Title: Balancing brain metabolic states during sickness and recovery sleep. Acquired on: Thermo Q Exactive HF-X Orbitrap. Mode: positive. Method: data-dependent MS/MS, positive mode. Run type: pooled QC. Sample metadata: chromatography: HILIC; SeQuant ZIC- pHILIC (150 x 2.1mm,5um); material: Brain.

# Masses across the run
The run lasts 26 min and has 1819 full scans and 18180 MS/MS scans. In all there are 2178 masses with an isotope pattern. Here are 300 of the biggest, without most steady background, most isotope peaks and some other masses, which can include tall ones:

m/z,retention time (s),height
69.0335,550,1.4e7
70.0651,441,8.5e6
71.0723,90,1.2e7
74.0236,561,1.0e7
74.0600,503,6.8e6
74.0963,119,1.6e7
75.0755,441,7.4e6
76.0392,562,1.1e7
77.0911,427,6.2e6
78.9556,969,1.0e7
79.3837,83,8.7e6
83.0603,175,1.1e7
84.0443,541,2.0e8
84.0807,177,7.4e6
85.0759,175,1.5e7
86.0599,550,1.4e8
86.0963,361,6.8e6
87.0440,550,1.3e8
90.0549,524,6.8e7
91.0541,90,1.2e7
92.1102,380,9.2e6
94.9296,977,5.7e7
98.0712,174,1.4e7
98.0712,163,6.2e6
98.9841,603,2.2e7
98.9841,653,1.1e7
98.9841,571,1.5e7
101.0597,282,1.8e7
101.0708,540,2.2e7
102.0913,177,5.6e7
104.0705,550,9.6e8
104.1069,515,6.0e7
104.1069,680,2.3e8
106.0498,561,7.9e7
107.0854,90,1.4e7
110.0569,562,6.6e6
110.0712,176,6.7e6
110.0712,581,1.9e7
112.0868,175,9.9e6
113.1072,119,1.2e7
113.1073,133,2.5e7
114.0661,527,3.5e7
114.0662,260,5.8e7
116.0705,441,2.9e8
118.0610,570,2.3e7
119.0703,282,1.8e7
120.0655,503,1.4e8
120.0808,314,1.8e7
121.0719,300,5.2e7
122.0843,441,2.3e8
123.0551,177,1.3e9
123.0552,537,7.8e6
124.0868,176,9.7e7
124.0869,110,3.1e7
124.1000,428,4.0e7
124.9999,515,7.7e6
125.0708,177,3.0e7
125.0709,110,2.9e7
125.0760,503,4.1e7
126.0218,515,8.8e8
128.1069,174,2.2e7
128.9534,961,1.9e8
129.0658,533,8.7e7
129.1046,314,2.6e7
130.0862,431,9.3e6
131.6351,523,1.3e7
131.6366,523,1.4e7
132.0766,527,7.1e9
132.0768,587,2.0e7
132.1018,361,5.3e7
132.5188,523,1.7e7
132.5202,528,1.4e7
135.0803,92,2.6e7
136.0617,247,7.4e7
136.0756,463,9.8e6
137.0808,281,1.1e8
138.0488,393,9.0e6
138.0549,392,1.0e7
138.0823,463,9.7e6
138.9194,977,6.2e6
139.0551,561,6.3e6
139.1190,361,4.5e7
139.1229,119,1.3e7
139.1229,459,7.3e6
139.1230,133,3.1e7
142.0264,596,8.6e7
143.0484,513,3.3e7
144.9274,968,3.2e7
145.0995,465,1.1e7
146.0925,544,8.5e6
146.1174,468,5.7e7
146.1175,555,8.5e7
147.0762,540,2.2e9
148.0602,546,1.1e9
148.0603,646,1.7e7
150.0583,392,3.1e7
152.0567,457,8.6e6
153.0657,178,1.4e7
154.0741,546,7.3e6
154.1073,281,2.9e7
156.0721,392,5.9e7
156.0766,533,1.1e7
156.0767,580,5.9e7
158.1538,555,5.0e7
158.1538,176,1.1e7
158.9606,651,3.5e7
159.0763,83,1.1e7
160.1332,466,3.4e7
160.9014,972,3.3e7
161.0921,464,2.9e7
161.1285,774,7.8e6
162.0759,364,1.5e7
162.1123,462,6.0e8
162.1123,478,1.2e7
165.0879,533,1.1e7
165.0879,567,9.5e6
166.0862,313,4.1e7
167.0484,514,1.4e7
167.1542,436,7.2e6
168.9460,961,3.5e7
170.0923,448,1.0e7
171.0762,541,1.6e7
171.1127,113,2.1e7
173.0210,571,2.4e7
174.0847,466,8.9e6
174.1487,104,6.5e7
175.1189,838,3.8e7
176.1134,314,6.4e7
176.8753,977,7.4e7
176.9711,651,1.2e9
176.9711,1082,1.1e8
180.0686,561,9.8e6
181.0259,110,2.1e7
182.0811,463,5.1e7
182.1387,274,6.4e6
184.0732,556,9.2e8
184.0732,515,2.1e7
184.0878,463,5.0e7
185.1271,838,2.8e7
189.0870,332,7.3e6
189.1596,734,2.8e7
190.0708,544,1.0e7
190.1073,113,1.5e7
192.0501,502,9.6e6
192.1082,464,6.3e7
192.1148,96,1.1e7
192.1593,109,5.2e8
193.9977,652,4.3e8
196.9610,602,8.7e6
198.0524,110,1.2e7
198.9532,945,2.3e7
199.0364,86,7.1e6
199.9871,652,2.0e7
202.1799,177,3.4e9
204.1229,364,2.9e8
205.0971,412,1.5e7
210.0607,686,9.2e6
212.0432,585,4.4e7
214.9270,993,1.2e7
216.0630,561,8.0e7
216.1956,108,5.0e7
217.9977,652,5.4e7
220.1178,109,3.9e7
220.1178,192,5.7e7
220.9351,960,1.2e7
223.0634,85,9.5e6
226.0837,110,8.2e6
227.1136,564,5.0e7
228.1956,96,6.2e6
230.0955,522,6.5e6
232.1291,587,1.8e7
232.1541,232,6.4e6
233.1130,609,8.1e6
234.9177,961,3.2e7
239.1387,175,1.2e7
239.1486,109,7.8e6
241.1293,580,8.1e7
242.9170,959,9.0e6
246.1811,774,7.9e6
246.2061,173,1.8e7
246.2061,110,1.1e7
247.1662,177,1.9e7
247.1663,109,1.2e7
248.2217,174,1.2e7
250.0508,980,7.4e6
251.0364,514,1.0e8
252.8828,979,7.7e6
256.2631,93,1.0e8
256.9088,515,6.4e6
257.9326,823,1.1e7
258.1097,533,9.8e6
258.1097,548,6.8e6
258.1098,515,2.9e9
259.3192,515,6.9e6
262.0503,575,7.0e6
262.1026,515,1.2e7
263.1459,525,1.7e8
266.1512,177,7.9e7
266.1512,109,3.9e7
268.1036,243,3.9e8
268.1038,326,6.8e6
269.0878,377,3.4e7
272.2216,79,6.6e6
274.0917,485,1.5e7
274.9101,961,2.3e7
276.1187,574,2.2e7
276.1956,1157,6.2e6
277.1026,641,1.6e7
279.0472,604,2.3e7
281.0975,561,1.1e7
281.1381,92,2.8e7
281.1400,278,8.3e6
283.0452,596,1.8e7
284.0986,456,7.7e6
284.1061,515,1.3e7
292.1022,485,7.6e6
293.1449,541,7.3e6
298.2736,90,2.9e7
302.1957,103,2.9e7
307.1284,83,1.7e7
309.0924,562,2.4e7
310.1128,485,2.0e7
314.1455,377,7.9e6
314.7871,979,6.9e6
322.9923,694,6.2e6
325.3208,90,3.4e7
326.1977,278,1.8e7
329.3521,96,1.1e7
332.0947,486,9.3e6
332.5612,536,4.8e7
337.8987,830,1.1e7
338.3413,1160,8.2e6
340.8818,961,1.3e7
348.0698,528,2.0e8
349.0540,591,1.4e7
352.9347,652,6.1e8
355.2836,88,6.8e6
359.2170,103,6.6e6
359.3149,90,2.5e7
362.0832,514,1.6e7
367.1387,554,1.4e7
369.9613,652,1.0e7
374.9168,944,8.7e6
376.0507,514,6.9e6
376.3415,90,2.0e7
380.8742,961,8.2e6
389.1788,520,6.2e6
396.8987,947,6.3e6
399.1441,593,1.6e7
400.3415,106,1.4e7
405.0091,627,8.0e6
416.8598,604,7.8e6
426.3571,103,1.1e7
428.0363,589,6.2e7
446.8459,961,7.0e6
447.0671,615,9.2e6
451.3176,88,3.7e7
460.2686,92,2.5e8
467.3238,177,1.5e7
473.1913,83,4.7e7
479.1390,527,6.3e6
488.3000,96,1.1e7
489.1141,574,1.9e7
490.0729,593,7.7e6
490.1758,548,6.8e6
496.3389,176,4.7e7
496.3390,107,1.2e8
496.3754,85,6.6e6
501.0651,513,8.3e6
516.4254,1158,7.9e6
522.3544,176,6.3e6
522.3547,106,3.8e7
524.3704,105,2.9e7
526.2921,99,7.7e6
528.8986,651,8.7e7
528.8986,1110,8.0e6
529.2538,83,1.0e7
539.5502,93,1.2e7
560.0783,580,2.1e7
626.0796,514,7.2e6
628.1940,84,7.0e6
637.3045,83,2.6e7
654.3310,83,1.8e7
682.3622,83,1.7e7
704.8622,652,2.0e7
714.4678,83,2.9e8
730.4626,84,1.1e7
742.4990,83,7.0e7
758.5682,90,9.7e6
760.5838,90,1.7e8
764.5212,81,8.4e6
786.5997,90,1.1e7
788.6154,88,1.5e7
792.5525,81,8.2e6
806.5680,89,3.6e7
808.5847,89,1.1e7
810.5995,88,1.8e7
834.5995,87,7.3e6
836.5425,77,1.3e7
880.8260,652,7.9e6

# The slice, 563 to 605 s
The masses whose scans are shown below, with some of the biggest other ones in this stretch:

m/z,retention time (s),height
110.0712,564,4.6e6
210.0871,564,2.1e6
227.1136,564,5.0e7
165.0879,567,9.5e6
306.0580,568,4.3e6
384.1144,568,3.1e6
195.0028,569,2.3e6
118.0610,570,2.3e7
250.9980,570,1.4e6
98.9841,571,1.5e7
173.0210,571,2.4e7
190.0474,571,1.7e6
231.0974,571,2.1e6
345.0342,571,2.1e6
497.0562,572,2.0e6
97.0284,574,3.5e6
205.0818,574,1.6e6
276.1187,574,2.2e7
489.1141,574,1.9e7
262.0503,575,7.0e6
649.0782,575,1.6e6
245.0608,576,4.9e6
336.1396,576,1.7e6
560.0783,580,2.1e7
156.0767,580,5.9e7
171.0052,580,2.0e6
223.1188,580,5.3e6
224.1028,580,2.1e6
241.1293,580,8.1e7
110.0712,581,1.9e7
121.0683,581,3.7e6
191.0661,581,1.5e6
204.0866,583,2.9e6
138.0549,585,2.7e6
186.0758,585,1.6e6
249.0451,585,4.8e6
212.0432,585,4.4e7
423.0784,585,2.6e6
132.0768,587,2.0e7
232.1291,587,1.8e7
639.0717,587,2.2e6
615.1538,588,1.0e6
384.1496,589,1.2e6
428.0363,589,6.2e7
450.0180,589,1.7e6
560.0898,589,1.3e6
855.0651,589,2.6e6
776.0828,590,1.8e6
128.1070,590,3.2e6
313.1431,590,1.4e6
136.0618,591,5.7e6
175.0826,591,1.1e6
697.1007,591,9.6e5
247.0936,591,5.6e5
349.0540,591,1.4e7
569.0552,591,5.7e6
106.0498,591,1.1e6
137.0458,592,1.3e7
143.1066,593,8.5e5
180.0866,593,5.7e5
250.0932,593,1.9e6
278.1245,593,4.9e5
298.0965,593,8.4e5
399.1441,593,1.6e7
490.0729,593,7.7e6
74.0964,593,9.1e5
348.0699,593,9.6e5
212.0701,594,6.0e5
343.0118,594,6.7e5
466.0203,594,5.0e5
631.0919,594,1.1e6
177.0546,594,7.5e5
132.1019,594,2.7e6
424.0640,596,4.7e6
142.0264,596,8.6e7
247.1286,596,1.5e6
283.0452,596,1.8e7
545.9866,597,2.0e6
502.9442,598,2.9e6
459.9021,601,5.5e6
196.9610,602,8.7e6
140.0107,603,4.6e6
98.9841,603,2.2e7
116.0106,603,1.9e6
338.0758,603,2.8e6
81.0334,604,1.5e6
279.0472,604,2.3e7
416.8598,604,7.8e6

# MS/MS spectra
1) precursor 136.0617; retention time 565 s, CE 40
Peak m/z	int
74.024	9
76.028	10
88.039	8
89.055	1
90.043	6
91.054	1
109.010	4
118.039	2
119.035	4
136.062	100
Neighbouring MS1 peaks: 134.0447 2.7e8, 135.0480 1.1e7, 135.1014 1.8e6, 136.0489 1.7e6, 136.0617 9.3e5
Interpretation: Ion formula probably C5H6N5+. The spectrum may be mixed.

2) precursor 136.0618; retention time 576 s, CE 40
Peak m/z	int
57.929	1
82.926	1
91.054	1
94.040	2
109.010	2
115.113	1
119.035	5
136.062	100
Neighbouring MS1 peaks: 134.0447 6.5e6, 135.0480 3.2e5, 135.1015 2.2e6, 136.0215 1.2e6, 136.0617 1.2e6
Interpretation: The ion is C5H6N5+. Confidence 1.00.
Peak assignments: 94.040 = C4H4N3+ (loss of CH2N2) | 119.035 = C5H3N4+ (loss of NH3) | 136.062 = precursor

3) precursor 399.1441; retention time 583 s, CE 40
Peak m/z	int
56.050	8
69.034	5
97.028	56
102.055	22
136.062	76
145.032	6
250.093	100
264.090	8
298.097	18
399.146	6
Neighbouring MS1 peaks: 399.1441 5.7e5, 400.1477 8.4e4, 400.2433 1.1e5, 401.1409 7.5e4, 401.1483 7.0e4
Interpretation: [M+H]+ of S-adenosyl-L-methionine (C15H22N6O5S); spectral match. C[S+](CCC(N)C(=O)[O-])CC1OC(n2cnc3c(N)ncnc32)C(O)C1O A positional isomer or stereoisomer could give the same spectrum.
Peak assignments: 56.050 = C3H6N+ | 69.034 = C4H5O+ | 97.028 = C5H5O2+ | 102.055 = C4H8NO2+ | 136.062 = C5H6N5+ protonated adenine | 145.032 = C6H9O2S+ | 250.093 = C10H12N5O3+ | 298.097 = C11H16N5O3S+ | 399.146 = precursor

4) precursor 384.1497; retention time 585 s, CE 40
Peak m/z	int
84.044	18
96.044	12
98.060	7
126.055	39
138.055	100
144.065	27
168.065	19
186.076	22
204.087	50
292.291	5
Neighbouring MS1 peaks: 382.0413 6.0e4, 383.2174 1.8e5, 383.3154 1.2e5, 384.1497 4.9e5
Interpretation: Gal.beta.1-4GlcNAc, CC(=O)NC1C(O)OC(CO)C(OC2OC(CO)C(O)C(O)C2O)C1O or a close isomer (C14H25NO11, [M+H]+). Confidence 0.99.
Peak assignments: 84.044 = C4H6NO+ | 96.044 = C5H6NO+ | 98.060 = C5H8NO+ | 126.055 = C6H8NO2+ | 138.055 = C7H8NO2+ | 144.065 = C6H10NO3+ | 168.065 = C8H10NO3+ | 186.076 = C8H12NO4+ | 204.087 = C8H14NO5+
Possible structures for C14H25NO11 [M+H]+ (probability): Gal.beta.1-4GlcNAc, CC(=O)NC1C(O)OC(CO)C(OC2OC(CO)C(O)C(O)C2O)C1O: 0.27 | Glycan Lacto-N-biose, CC(=O)NC1C(O)OC(CO)C(O)C1OC1OC(CO)C(O)C(O)C1O: 0.14 | beta-Galp-(1->6)-GlcNAcp, CC(=O)NC1C(O)OC(COC2OC(CO)C(O)C(O)C2O)C(O)C1O: 0.07 | beta-GalpNAc-(1->2)-Galp, CC(=O)NC1C(OC2C(O)OC(CO)C(O)C2O)OC(CO)C(O)C1O: 0.03 | other: 0.49

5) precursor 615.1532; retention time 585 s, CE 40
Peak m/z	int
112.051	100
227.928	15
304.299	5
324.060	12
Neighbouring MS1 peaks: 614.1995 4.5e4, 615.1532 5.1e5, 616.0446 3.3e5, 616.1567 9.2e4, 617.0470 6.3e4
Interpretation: [M+H]+ of C20H31N4O16P; best candidate, uncertain: CMP-N-acetyl-beta-neuraminate, CC(=O)NC1C(O)CC(OP(=O)(O)OCC2OC(n3ccc(N)nc3=O)C(O)C2O)(C(=O)O)OC1C(O)C(O)CO. Confidence 0.51.
Peak assignments: 112.051 = C4H6N3O+
Possible structures for C20H31N4O16P [M+H]+ (probability): CMP-N-acetyl-beta-neuraminate, CC(=O)NC1C(O)CC(OP(=O)(O)OCC2OC(n3ccc(N)nc3=O)C(O)C2O)(C(=O)O)OC1C(O)C(O)CO: 0.51 | CC(=O)NC1C(O)CC(O)(C(=O)OC2C(COP(=O)(O)O)OC(n3ccc(N)nc3=O)C2O)OC1C(O)C(O)CO: 0.07 | Nc1ccn(C2OC(COP(=O)(O)OC3CC(O)C(NC(=O)CC(=O)O)C(C(O)C(O)CO)O3)C(O)C2O)c(=O)n1: 0.04 | CC(=O)NC1C(O)CC(O)(C(=O)O)OC1C(O)C(O)COP(=O)(O)OCC1OC(n2ccc(N)nc2=O)C(O)C1O: 0.03 | CC(=O)NC1C(O)CC(C(=O)OOP(=O)(O)OCC2OC(n3ccc(N)nc3=O)C(O)C2O)OC1C(O)C(O)CO: 0.03 | other: 0.32

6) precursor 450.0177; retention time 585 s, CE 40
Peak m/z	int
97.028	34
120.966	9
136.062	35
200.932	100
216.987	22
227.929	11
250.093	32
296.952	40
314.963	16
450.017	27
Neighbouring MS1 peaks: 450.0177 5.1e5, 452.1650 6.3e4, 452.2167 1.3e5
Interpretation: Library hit: Adenosine 5'-diphosphate; C10H15N5O10P2; [M+Na]+; C(OP(=O)(O)OP(=O)(O)O)C1OC(n2cnc3c(N)ncnc32)C(O)C1O.
Peak assignments: 97.028 = C5H5O2+ | 136.062 = C5H6N5+ protonated adenine | 216.987 = C5H7NaO6P+ | 450.017 = precursor

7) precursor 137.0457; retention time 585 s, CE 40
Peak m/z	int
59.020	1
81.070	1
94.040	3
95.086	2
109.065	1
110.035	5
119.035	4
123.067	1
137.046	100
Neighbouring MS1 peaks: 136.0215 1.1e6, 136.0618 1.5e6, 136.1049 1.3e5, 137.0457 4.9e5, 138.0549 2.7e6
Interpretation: The ion is C5H5N4O+. May be an in-source fragment. Confidence 1.00.
Peak assignments: 94.040 = C4H4N3+ (loss of HNCO) | 110.035 = C4H4N3O+ (loss of HCN) | 119.035 = C5H3N4+ (loss of H2O) | 137.046 = precursor

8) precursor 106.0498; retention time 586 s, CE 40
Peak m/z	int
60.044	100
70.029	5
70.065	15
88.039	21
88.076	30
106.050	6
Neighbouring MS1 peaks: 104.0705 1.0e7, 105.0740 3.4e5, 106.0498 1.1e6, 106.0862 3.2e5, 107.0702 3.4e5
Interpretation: The ion is C3H8NO3+. Confidence 1.00. Likely class: Carboxylic acids and derivatives. May be an in-source fragment.
Peak assignments: 60.044 = C2H6NO+ (loss of CH2O2) | 70.029 = C3H4NO+ (loss of 2 H2O) | 88.039 = C3H6NO2+ (loss of H2O) | 106.050 = precursor

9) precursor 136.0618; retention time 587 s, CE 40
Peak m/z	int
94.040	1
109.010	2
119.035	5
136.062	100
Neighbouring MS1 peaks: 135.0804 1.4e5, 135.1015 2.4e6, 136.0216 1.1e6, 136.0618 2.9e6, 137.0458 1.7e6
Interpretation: The ion is C5H6N5+. May be an in-source fragment. Confidence 1.00.
Peak assignments: 94.040 = C4H4N3+ (loss of CH2N2) | 119.035 = C5H3N4+ (loss of NH3) | 136.062 = precursor

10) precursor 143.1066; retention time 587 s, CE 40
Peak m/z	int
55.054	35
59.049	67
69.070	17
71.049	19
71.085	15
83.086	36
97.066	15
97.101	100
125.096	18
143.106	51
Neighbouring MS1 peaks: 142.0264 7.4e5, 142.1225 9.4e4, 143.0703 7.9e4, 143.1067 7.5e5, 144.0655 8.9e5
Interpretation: C8H15O2+; most likely C8H14O2 as [M+H]+. No structure assigned. Confidence 0.72.
Peak assignments: 55.054 = C4H7+ (loss of C4H8O2) | 59.049 = C3H7O+ (loss of C5H8O) | 69.070 = C5H9+ (loss of C3H6O2) | 71.049 = C4H7O+ (loss of C4H8O) | 71.085 = C5H11+ (loss of C3H4O2) | 83.086 = C6H11+ (loss of C2H4O2) | 97.066 = C6H9O+ (loss of C2H6O) | 97.101 = C7H13+ (loss of CH2O2) | 125.096 = C8H13O+ (loss of H2O) | 143.106 = precursor

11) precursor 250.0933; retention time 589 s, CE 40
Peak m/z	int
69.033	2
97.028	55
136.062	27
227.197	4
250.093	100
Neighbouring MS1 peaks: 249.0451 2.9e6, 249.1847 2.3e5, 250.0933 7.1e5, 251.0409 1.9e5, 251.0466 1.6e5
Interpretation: Comes out with scan 3, which has this ion among its fragments, so it may be a piece formed before the scan. Without that clue: The ion is C10H12N5O3+. Confidence 0.99.
Peak assignments: 69.033 = C4H5O+ | 97.028 = C5H5O2+ | 136.062 = C5H6N5+ | 250.093 = precursor

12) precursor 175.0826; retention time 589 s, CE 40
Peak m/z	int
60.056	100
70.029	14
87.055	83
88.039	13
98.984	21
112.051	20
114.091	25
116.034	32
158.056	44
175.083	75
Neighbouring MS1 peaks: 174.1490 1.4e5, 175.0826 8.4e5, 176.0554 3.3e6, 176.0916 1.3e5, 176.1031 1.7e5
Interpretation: C5H11N4O3+; most likely C5H10N4O3 as [M+H]+. No structure assigned. Confidence 0.97.
Peak assignments: 70.029 = C3H4NO+ | 87.055 = C3H7N2O+ (loss of C2H4N2O2) | 88.039 = C3H6NO2+ (loss of C2H5N3O) | 112.051 = C4H6N3O+ (loss of CH5NO2) | 116.034 = C4H6NO3+ (loss of CH5N3) | 158.056 = C5H8N3O3+ (loss of NH3) | 175.083 = precursor
Possible structures for C5H10N4O3 [M+H]+ (probability): N=C(N)NC(CC(N)=O)C(=O)O (in silico): 0.14 | N=C(N)NC(=O)CC(N)C(=O)O (in silico): 0.08 | other: 0.78

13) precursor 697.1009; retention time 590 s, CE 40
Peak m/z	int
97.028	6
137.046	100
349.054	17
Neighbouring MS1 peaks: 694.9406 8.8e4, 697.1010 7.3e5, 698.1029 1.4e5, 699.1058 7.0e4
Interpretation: The ion is C20H27N8O16P2+. Confidence 0.99.
Peak assignments: 97.028 = C5H5O2+ | 137.046 = C5H5N4O+

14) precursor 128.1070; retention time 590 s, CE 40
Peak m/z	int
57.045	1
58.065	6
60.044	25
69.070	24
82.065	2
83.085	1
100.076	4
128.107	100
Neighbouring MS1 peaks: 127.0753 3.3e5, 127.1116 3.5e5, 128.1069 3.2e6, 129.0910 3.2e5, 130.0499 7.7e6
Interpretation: The ion is C7H14NO+. Confidence 1.00.
Peak assignments: 58.065 = C3H8N+ (loss of C4H6O) | 60.044 = C2H6NO+ (loss of C5H8) | 69.070 = C5H9+ (loss of C2H5NO) | 82.065 = C5H8N+ (loss of C2H6O) | 83.085 = C6H11+ (loss of CH3NO) | 100.076 = C5H10NO+ (loss of C2H4) | 128.107 = precursor

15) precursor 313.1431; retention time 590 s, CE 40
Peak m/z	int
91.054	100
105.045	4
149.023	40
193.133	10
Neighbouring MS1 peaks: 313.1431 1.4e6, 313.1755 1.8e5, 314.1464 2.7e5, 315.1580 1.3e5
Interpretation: Likely Benzyl butyl phthalate, CCCCOC(=O)c1ccccc1C(=O)OCc1ccccc1 or a close isomer (C19H20O4, [M+H]+). Confidence 0.85. Likely class: Benzene and substituted derivatives.
Peak assignments: 91.054 = C7H7+ | 149.023 = C8H5O3+

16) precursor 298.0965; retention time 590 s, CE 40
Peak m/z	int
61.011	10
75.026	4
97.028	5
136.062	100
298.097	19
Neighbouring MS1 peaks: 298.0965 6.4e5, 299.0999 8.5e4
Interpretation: Comes out with scan 3, which has this ion among its fragments, so it may be a piece broken off in the ion source. Going by this scan only: C11H15N5O3S, seen as [M+H]+. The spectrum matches 5'-methylthioadenosine, CSCC1OC(n2cnc3c(N)ncnc32)C(O)C1O (MSI level 2).
Peak assignments: 61.011 = C2H5S+ | 75.026 = C3H7S+ | 97.028 = C5H5O2+ | 136.062 = C5H6N5+ protonated adenine | 298.097 = precursor

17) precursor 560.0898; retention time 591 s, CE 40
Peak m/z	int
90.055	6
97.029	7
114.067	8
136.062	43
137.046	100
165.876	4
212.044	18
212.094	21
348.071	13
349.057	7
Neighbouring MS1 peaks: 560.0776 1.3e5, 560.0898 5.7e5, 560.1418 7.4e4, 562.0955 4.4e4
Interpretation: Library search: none. Tentative formulas, best first: C23H22N5O8S2+, score 0.08. Fragments with one fitting formula: 137.046 C5H5N4O+, 136.062 C5H6N5+, 97.029 C5H5O2+, 90.055 C3H8NO2+. Often a marker: 136.062 (protonated adenine); isomers are possible.

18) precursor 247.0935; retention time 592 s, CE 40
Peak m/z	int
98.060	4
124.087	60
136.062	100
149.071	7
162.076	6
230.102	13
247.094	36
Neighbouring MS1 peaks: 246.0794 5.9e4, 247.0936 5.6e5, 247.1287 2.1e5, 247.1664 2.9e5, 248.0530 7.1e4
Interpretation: Ion formula probably C10H11N6O2+. Confidence 0.58.
Peak assignments: 98.060 = C5H8NO+ | 136.062 = C5H6N5+ | 149.071 = C8H9N2O+ (loss of C2H2N4O) | 162.076 = C7H8N5+ (loss of C3H3NO2) | 247.094 = precursor
Possible structures for C10H10N6O2 [M+H]+ (probability): O=C1CCC(C(=O)Nc2ncnc3nc[nH]c23)N1 (in silico): 0.07 | O=C1CC(C(=O)Nc2ncnc3nc[nH]c23)CN1 (in silico): 0.03 | other: 0.90

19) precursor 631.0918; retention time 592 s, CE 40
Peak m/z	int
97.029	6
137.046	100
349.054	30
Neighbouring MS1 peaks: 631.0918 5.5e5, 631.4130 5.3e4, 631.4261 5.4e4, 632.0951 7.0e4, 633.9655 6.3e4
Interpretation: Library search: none. Formula: undetermined. Fragments with one fitting formula: 137.046 C5H5N4O+, 97.029 C5H5O2+.

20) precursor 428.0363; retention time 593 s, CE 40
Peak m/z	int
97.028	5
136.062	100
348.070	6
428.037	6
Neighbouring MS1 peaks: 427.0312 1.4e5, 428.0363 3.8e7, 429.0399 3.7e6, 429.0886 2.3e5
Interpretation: Comes out with scan 6, and the two masses fit one molecule, C10H15N5O10P2, as [M+Na]+ there and [M+H]+ here. [M+H]+ of C10H15N5O10P2; best candidate, uncertain: Adenosine 5'-diphosphate, Nc1ncnc2c1ncn2C1OC(COP(=O)(O)OP(=O)(O)O)C(O)C1O. Confidence 0.52.
Peak assignments: 97.028 = C5H5O2+ | 136.062 = C5H6N5+ | 348.070 = C10H15N5O7P+ (loss of HPO3) | 428.037 = precursor
Possible structures for C10H15N5O10P2 [M+H]+ (probability): Adenosine 5'-diphosphate, Nc1ncnc2c1ncn2C1OC(COP(=O)(O)OP(=O)(O)O)C(O)C1O: 0.52 | Adenosine 3',5'-diphosphate, Nc1ncnc2c1ncn2C1OC(COP(=O)(O)O)C(OP(=O)(O)O)C1O: 0.05 | other: 0.43

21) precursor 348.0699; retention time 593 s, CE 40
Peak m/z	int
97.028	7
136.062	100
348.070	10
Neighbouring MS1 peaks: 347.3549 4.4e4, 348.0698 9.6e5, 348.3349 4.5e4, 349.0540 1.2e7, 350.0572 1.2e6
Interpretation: Tentatively adenosine 5'-monophosphate, Nc1ncnc2c1ncn2C1OC(COP(=O)(O)O)C(O)C1O or a related isomer (C10H14N5O7P, [M+H]+). Confidence 0.52.
Peak assignments: 97.028 = C5H5O2+ | 136.062 = C5H6N5+ | 348.070 = precursor
Possible structures for C10H14N5O7P [M+H]+ (probability): adenosine 5'-monophosphate, Nc1ncnc2c1ncn2C1OC(COP(=O)(O)O)C(O)C1O: 0.41 | 2'-Adenylic acid, Nc1ncnc2c1ncn2C1OC(CO)C(O)C1OP(=O)(O)O: 0.16 | Alpha-adenosine monophosphate, Nc1ncnc2ncn(C3OC(COP(=O)(O)O)C(O)C3O)c12: 0.04 | 3'-AMP, Nc1ncnc2c1ncn2C1OC(CO)C(OP(=O)(O)O)C1O: 0.03 | other: 0.36

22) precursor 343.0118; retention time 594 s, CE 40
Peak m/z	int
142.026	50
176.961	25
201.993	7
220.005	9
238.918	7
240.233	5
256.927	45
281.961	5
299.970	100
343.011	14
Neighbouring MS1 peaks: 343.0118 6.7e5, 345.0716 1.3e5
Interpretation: Likely inorganic or metal-containing ion. Confidence 0.80.

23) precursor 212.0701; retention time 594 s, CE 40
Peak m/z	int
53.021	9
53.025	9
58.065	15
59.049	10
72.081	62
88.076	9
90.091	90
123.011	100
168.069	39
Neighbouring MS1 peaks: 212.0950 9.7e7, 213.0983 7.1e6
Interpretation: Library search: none. Formula: undetermined. Fragments with one fitting formula: 90.091 C4H12NO+, 88.076 C4H10NO+, 72.081 C4H10N+, 59.049 C3H7O+, 58.065 C3H8N+. The spectrum may be mixed.

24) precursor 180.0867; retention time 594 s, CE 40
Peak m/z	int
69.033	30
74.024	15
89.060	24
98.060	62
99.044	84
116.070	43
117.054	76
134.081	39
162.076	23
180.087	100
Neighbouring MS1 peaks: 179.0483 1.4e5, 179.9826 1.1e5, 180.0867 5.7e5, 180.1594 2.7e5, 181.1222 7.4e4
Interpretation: C6H14NO5+; most likely C6H13NO5 as [M+H]+. No structure assigned. Confidence 0.96.
Peak assignments: 69.033 = C4H5O+ | 74.024 = C2H4NO2+ | 89.060 = C4H9O2+ (loss of C2H5NO3) | 98.060 = C5H8NO+ | 99.044 = C5H7O2+ | 116.070 = C5H10NO2+ (loss of CH2O2 + H2O) | 117.054 = C5H9O3+ (loss of CH5NO2) | 134.081 = C5H12NO3+ (loss of CH2O2) | 162.076 = C6H12NO4+ (loss of H2O) | 180.087 = precursor
Possible structures for C6H13NO5 [M+H]+ (probability): 2-amino-4,5-dihydroxy-4-(hydroxymethyl)pentanoic acid, NC(CC(O)(CO)CO)C(=O)O: 0.04 | NC(C(=O)O)C(O)CC(O)CO (in silico): 0.03 | 2-amino-4,5,6-trihydroxyhexanoic acid, NC(CC(O)C(O)CO)C(=O)O (in silico): 0.03 | other: 0.90

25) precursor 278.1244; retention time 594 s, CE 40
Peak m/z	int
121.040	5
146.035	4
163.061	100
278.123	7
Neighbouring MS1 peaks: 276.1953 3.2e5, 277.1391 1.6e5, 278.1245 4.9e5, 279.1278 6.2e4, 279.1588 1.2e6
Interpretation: Likely Queuine, Nc1nc2[nH]cc(CNC3C=CC(O)C3O)c2c(=O)[nH]1 (C12H15N5O3, [M+H]+). Confidence 0.83. Likely class: Pyrrolopyrimidines.
Peak assignments: 121.040 = C6H5N2O+ | 146.035 = C7H4N3O+ | 163.061 = C7H7N4O+ | 278.123 = precursor
Possible structures for C12H15N5O3 [M+H]+ (probability): Queuine, Nc1nc2[nH]cc(CNC3C=CC(O)C3O)c2c(=O)[nH]1: 0.83 | other: 0.17

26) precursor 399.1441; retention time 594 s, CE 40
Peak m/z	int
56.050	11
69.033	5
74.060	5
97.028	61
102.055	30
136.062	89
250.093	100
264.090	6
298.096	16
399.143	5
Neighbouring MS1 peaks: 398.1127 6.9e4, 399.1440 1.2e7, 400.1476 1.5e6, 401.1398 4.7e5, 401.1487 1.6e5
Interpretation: S-adenosyl-L-methionine, C15H23N6O5S, [M]+, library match (level 2). SMILES C[S+](CCC(N)C(=O)O)CC1OC(n2cnc3c(N)ncnc32)C(O)C1O.
Peak assignments: 56.050 = C3H6N+ | 69.033 = C4H5O+ | 74.060 = C3H8NO+ | 97.028 = C5H5O2+ | 102.055 = C4H8NO2+ | 136.062 = C5H6N5+ protonated adenine | 250.093 = C10H12N5O3+ | 264.090 = C10H18NO5S+ | 298.096 = C11H16N5O3S+ | 399.143 = precursor

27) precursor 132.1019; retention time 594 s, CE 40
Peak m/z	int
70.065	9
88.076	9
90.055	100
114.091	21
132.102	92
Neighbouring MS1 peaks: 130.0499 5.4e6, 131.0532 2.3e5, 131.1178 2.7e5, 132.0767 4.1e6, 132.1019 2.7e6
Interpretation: The ion is C6H14NO2+. Confidence 1.00.
Peak assignments: 70.065 = C4H8N+ (loss of C2H6O2) | 88.076 = C4H10NO+ (loss of C2H4O) | 90.055 = C3H8NO2+ (loss of C3H6) | 114.091 = C6H12NO+ (loss of H2O) | 132.102 = precursor

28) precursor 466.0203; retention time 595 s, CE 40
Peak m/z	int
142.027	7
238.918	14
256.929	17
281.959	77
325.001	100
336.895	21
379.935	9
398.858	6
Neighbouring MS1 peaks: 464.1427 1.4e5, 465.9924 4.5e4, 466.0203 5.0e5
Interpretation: Likely inorganic or metal-containing ion. Confidence 0.80.

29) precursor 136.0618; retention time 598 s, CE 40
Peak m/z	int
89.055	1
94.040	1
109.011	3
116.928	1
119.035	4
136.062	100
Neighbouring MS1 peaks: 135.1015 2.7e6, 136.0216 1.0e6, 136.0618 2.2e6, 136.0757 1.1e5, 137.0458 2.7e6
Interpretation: The ion is C5H6N5+. May be an in-source fragment. Confidence 1.00.
Peak assignments: 94.040 = C4H4N3+ (loss of CH2N2) | 119.035 = C5H3N4+ (loss of NH3) | 136.062 = precursor

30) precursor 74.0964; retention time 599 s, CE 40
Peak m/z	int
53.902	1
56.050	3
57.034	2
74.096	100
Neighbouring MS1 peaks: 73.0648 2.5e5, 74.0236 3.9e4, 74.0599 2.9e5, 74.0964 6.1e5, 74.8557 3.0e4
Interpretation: The ion is C4H12N+.

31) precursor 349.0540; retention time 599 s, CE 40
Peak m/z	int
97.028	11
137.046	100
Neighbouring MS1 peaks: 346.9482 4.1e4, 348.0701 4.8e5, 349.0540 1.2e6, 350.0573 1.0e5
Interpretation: Likely Inosine-5'-monophosphate, O=c1nc[nH]c2c1ncn2C1OC(COP(=O)(O)O)C(O)C1O (C10H13N4O8P, [M+H]+). Confidence 0.88.
Peak assignments: 97.028 = C5H5O2+ | 137.046 = C5H5N4O+
Possible structures for C10H13N4O8P [M+H]+ (probability): Inosine-5'-monophosphate, O=c1nc[nH]c2c1ncn2C1OC(COP(=O)(O)O)C(O)C1O: 0.88 | other: 0.12

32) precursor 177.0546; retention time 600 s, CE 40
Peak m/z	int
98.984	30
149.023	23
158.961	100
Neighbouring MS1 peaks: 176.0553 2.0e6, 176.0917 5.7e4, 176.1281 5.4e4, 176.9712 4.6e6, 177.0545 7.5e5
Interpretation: Likely calcium adduct ion: CaC4H13N2O3+. Confidence 0.64. The spectrum may be mixed.

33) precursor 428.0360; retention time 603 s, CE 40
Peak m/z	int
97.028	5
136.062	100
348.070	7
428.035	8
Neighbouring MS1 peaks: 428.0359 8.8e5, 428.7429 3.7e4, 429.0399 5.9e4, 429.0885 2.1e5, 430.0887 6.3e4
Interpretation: This mass peaks at the same time as that of scan 6, and the two masses fit one molecule, C10H15N5O10P2, as [M+Na]+ there and [M+H]+ here. [M+H]+ of C10H15N5O10P2; best candidate, uncertain: Adenosine 5'-diphosphate, Nc1ncnc2c1ncn2C1OC(COP(=O)(O)OP(=O)(O)O)C(O)C1O. Confidence 0.52. Likely class: Purine nucleotides.
Peak assignments: 97.028 = C5H5O2+ | 136.062 = C5H6N5+ | 348.070 = C10H15N5O7P+ (loss of HPO3) | 428.035 = precursor
Possible structures for C10H15N5O10P2 [M+H]+ (probability): Adenosine 5'-diphosphate, Nc1ncnc2c1ncn2C1OC(COP(=O)(O)OP(=O)(O)O)C(O)C1O: 0.52 | Adenosine 3',5'-diphosphate, Nc1ncnc2c1ncn2C1OC(COP(=O)(O)O)C(OP(=O)(O)O)C1O: 0.05 | other: 0.43

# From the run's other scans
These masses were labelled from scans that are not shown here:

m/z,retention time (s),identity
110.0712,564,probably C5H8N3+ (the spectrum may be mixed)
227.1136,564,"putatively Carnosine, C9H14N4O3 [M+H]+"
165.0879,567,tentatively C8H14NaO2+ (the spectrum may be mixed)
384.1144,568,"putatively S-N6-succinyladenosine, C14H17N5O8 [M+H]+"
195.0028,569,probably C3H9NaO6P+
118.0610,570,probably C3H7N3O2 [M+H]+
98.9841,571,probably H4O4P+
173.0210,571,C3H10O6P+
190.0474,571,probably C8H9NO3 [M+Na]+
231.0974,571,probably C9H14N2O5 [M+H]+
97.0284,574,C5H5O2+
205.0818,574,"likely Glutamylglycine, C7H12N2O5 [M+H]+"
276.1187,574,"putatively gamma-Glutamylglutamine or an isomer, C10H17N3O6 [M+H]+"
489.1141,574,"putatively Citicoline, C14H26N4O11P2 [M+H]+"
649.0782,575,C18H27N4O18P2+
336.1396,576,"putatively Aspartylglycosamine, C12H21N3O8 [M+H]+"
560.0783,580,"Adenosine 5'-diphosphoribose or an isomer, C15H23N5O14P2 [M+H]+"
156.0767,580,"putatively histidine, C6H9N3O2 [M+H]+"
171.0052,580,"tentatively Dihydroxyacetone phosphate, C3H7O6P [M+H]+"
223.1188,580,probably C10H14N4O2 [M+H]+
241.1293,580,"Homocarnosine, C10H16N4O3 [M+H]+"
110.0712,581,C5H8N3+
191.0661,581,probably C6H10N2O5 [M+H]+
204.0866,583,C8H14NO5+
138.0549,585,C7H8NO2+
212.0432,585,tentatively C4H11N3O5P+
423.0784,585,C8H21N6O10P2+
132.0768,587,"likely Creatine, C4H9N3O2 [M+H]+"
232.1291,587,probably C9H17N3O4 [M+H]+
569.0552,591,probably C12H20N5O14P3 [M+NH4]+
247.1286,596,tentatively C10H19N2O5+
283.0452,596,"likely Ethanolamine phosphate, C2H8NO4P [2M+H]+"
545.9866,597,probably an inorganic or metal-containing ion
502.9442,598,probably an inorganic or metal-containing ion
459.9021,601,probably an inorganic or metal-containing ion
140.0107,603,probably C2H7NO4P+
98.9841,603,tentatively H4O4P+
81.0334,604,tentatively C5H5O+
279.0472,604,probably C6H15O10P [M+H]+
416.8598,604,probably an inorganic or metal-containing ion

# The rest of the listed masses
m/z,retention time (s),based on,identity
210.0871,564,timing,probably [M+H-NH3]+ of the molecule that gives 227.1136 (putatively Carnosine)
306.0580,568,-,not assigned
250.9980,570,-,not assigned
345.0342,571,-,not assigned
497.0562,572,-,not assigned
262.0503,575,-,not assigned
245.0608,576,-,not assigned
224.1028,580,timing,probably [M+H-NH3]+ of the molecule that gives 241.1293 (Homocarnosine)
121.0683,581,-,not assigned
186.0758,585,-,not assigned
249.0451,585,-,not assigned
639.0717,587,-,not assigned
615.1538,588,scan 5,"tentatively CMP-N-acetyl-beta-neuraminate, C20H31N4O16P [M+H]+"
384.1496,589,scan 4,"Gal.beta.1-4GlcNAc or an isomer, C14H25NO11 [M+H]+"
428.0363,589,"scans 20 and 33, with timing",probably [M+H]+ of the molecule that gives 450.0180 (putatively Adenosine 5'-diphosphate)
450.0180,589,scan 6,"putatively Adenosine 5'-diphosphate, C10H15N5O10P2 [M+Na]+"
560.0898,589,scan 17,not assigned
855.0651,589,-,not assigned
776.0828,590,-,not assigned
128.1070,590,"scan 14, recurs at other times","C7H14NO+ (perhaps background, or a peak's tail)"
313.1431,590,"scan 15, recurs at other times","likely Benzyl butyl phthalate or an isomer, C19H20O4 [M+H]+, usually a lab contaminant (perhaps background, or a peak's tail)"
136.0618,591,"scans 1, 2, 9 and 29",tentatively C5H6N5+ (the spectrum may be mixed)
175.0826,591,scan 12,probably C5H10N4O3 [M+H]+
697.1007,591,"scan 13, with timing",probably [2M+H]+ of the molecule that gives 349.0540 (likely Inosine-5'-monophosphate)
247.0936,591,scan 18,tentatively C10H11N6O2+
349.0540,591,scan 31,"likely Inosine-5'-monophosphate, C10H13N4O8P [M+H]+"
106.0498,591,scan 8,C3H8NO3+
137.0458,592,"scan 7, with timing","C5H5N4O+, probably an in-source fragment of the molecule that gives 349.0540 (likely Inosine-5'-monophosphate)"
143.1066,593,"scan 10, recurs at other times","probably C8H14O2 [M+H]+ (perhaps background, or a peak's tail)"
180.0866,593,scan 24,probably C6H13NO5 [M+H]+
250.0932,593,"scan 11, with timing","C10H12N5O3+, probably an in-source fragment of the molecule that gives 399.1441 (putatively S-adenosyl-L-methionine)"
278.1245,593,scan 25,"likely Queuine, C12H15N5O3 [M+H]+"
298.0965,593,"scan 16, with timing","putatively 5'-methylthioadenosine, C11H15N5O3S [M+H]+, though it may just be an in-source fragment of the molecule that gives 399.1441 (putatively S-adenosyl-L-methionine)"
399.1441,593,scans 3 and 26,"putatively S-adenosyl-L-methionine, C15H22N6O5S [M+H]+"
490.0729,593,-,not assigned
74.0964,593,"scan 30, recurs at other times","probably C4H12N+ (perhaps background, or a peak's tail)"
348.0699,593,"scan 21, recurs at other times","tentatively adenosine 5'-monophosphate or an isomer, C10H14N5O7P [M+H]+ (perhaps background, or a peak's tail)"
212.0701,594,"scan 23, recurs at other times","not assigned (perhaps background, or a peak's tail)"
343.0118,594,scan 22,probably an inorganic or metal-containing ion
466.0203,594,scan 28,probably an inorganic or metal-containing ion
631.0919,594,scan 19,not assigned
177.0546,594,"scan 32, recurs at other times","probably a calcium adduct ion (perhaps background, or a peak's tail)"
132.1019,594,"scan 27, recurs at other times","C6H14NO2+ (perhaps background, or a peak's tail)"
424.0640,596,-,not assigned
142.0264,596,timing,probably [M+H]+ of the molecule that gives 283.0452 (likely Ethanolamine phosphate)
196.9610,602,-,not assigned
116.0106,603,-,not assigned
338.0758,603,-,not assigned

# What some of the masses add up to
- At 564 s, 2 masses probably come from one molecule, putatively Carnosine (C9H14N4O3): 227.1136 [M+H]+ and 210.0871 [M+H-NH3]+.
- At 580 s, 2 masses probably come from one molecule, Homocarnosine (C10H16N4O3): 241.1293 [M+H]+ and 224.1028 [M+H-NH3]+.
- At 589 s, 2 masses probably come from one molecule, putatively Adenosine 5'-diphosphate (C10H15N5O10P2): 450.0180 [M+Na]+ and 428.0363 [M+H]+.
- At 591 s, 3 masses probably come from one molecule, likely Inosine-5'-monophosphate (C10H13N4O8P): 349.0540 [M+H]+, 697.1007 [2M+H]+ and 137.0458 fragment.
- At 593 s, 2 masses probably come from one molecule, putatively S-adenosyl-L-methionine (C15H22N6O5S): 399.1441 [M+H]+ and 250.0932 fragment.
- At 596 s, 2 masses probably come from one molecule, likely Ethanolamine phosphate (C2H8NO4P): 283.0452 [2M+H]+ and 142.0264 [M+H]+.